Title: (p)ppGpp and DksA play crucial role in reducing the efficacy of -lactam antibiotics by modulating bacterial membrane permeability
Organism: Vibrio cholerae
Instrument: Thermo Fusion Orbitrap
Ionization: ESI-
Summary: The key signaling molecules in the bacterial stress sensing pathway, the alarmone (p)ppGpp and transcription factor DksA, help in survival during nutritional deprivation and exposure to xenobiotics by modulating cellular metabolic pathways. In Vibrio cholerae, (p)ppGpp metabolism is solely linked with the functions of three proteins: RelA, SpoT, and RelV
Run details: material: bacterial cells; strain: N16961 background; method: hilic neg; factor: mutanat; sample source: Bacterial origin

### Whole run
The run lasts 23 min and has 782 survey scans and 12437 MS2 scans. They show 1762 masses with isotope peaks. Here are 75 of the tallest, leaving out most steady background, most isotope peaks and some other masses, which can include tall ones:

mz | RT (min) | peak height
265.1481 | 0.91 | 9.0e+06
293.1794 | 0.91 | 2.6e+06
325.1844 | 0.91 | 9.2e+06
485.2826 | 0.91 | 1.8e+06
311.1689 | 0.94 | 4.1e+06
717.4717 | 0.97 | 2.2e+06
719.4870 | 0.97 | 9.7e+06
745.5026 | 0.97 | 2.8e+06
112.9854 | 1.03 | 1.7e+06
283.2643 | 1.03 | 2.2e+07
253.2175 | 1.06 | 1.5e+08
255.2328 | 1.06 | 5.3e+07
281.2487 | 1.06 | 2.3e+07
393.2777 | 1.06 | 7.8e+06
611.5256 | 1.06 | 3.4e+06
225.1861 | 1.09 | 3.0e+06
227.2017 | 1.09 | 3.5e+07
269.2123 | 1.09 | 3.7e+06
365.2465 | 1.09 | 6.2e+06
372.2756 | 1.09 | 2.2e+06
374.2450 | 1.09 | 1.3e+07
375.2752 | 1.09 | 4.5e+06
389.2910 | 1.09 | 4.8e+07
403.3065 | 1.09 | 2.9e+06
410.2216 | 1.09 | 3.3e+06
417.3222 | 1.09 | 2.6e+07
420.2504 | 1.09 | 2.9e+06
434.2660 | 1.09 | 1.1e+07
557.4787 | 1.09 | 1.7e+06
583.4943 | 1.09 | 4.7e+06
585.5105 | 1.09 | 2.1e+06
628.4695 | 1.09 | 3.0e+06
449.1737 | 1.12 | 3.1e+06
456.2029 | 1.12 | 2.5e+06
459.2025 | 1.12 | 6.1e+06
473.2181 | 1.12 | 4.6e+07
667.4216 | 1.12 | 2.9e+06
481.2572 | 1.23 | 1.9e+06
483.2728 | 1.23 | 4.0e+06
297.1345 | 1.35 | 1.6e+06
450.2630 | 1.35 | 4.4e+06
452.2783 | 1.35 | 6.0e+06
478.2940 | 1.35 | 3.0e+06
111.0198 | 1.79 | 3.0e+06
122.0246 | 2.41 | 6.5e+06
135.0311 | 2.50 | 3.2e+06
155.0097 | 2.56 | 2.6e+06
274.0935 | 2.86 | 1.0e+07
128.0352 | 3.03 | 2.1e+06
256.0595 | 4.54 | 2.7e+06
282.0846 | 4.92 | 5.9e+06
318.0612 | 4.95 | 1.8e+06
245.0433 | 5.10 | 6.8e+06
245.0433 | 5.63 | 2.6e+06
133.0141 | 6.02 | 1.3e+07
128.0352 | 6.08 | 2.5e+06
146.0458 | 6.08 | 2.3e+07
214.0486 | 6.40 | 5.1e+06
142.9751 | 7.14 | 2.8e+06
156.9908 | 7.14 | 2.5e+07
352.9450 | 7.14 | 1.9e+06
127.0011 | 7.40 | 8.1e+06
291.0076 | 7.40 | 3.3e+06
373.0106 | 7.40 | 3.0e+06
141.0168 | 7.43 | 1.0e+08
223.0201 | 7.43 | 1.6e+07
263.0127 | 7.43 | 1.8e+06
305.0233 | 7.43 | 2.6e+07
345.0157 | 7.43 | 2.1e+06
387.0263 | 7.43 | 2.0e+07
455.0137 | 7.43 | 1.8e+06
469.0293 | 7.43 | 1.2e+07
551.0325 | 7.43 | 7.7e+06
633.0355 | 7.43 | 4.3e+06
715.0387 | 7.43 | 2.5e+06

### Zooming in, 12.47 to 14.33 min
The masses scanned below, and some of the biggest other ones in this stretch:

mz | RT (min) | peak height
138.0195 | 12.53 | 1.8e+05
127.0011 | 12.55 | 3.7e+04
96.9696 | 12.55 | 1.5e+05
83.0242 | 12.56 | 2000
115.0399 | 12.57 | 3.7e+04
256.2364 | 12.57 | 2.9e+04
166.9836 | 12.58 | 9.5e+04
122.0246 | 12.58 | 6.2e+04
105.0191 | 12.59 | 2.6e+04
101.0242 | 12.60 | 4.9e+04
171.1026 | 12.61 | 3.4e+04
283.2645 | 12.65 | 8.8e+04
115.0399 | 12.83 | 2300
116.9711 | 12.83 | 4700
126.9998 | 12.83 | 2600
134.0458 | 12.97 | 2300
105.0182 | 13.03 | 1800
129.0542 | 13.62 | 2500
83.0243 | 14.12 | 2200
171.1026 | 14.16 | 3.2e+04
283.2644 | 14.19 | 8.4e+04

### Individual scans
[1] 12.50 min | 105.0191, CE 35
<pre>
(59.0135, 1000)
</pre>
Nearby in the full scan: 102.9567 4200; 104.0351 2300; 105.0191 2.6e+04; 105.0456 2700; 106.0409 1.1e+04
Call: Ion formula C3H5O4-; adduct and structure open. This scan alone may not settle the call. Confidence 0.98.
Peak formulas, by exact mass: 59.0135 C2H3O2- (CH2O2 lost)

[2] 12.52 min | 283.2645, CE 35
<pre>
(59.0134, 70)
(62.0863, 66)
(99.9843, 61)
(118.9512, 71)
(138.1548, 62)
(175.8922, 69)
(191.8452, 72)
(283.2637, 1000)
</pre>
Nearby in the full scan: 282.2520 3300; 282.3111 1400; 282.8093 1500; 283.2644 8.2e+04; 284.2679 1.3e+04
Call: Ion formula probably C18H35O2-.

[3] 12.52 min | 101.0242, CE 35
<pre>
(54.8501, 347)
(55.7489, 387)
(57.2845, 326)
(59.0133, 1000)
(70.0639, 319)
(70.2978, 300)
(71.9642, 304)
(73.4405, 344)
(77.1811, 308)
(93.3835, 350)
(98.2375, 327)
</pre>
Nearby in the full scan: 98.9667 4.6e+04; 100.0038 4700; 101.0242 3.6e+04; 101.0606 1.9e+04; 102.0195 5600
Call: Ion formula C4H5O3-; adduct and structure open. This scan alone may not settle the call. Some main peaks are unassigned, so the spectrum may be mixed.

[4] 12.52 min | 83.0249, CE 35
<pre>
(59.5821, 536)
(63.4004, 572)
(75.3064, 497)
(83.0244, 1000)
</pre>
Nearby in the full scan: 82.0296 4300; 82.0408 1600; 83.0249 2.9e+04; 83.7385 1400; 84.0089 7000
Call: Ion formula probably C3H3N2O-. This scan alone may not settle the call. Some main peaks are unassigned, so the spectrum may be mixed.

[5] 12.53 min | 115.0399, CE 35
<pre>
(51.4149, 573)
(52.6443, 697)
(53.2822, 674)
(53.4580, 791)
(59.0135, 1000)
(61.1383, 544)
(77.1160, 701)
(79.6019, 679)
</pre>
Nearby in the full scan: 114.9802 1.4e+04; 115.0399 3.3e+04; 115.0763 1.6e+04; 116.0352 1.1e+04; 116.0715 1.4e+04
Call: Ion formula C5H7O3-; adduct and structure open. This scan alone may not settle the call. Some main peaks are unassigned, so the spectrum may be mixed. The spectrum may be mixed.

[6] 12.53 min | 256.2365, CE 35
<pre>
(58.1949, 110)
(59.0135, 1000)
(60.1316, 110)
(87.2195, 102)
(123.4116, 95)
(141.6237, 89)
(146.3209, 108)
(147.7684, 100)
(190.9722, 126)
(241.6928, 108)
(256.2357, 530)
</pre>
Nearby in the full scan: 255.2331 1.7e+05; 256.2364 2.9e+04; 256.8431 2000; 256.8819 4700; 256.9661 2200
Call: Ion C16H31O2-, likely [M-H]- of C16H32O2; structure open. The selected precursor is its M+1 isotope peak. Confidence 0.88.

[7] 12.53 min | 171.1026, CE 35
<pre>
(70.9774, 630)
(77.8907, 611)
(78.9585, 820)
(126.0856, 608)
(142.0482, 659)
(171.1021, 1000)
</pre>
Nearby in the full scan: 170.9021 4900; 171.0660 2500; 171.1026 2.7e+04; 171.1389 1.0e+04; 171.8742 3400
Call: Ion formula probably C9H15O3-. This scan alone may not settle the call. Some main peaks are unassigned, so the spectrum may be mixed.

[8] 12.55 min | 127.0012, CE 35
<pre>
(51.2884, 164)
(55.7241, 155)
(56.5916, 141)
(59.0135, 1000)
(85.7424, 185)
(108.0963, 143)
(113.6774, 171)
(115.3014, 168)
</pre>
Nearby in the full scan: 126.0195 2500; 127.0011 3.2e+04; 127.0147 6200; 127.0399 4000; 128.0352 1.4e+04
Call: Ion formula probably C3H4NaO4-. Another ion of the same compound would help confirm this.

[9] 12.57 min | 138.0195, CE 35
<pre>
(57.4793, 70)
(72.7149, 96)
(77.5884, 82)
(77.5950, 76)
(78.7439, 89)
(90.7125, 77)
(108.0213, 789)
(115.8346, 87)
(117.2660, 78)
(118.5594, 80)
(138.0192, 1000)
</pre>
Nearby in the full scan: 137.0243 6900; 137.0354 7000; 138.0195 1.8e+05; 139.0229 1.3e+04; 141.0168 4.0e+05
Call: Ion formula C6H4NO3-; adduct and structure open. This scan alone may not settle the call.

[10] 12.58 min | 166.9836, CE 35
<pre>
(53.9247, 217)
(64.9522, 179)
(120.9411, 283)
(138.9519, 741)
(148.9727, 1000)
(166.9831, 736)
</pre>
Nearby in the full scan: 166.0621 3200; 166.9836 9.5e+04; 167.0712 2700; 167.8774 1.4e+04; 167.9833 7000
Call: Likely inorganic or metal-containing ion. Confidence 0.65.

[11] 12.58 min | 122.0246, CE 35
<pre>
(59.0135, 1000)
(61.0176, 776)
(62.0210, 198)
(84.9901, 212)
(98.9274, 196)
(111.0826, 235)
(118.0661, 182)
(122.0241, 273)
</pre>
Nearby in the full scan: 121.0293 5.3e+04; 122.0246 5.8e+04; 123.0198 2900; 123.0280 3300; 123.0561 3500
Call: Ion formula C6H4NO2-; adduct and structure open. This scan alone may not settle the call.

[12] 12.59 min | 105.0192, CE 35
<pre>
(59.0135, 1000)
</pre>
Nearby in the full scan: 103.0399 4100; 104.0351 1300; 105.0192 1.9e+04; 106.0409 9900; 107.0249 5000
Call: Ion formula C3H5O4-; adduct and structure open. This scan alone may not settle the call. Confidence 0.98.
Peak formulas, by exact mass: 59.0135 C2H3O2- (CH2O2 lost)

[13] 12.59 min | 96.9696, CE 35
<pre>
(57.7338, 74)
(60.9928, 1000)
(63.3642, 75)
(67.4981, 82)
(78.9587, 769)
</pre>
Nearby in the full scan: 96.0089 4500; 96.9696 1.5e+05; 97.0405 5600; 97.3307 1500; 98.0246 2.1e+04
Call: Ion CH2ClO3-, likely [M-H]- of CH3ClO3; structure open. This scan alone may not settle the call. Confidence 0.80.
Possible structures (probability): chloromethanetriol, OC(O)(O)Cl as [M-H]-: 0.21 | Carbonic acid, O=C(O)O as [M+Cl]-: 0.06 | none of these: 0.73
Peak formulas, by exact mass: 60.9928 CHO3- (HCl lost) | 78.9587 CClO2- (H2O lost)

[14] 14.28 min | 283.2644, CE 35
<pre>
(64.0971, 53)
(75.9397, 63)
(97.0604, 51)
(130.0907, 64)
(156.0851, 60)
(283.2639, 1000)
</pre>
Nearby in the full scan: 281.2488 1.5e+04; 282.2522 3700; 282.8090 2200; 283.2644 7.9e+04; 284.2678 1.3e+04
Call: Ion formula probably C18H35O2-.

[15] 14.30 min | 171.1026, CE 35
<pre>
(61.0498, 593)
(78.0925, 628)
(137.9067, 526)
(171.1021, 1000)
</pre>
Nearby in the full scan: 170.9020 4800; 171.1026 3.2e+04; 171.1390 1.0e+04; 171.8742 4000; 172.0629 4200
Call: Ion formula probably C9H15O3-. Some main peaks are unassigned, so the spectrum may be mixed.

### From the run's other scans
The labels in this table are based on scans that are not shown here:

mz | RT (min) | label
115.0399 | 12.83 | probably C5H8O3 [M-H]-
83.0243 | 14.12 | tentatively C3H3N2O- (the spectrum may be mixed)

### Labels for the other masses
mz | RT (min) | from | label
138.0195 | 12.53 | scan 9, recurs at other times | probably C6H4NO3- (perhaps background, or a peak's tail)
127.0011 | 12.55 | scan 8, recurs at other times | tentatively C3H4NaO4- (perhaps background, or a peak's tail)
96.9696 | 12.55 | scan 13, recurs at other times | probably CH3ClO3 [M-H]- (perhaps background, or a peak's tail)
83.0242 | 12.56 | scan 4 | tentatively C3H3N2O- (the spectrum may be mixed)
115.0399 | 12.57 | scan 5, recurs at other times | probably C5H7O3- (the spectrum may be mixed) (perhaps background, or a peak's tail)
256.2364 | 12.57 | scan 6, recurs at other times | perhaps an isotope peak of C16H31O2- (perhaps background, or a peak's tail)
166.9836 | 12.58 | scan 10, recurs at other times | probably an inorganic or metal-containing ion (perhaps background, or a peak's tail)
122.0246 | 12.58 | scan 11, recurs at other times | probably C6H4NO2- (perhaps background, or a peak's tail)
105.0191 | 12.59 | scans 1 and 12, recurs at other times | probably C3H5O4- (perhaps background, or a peak's tail)
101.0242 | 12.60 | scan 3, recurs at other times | probably C4H5O3- (the spectrum may be mixed) (perhaps background, or a peak's tail)
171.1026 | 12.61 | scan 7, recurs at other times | tentatively C9H15O3- (the spectrum may be mixed) (perhaps background, or a peak's tail)
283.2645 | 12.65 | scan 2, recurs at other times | tentatively C18H35O2- (perhaps background, or a peak's tail)
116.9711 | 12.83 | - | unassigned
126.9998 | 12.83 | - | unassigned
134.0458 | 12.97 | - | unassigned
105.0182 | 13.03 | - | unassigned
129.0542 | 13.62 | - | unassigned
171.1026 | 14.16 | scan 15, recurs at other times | tentatively C9H15O3- (the spectrum may be mixed) (perhaps background, or a peak's tail)
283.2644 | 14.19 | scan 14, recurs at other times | tentatively C18H35O2- (perhaps background, or a peak's tail)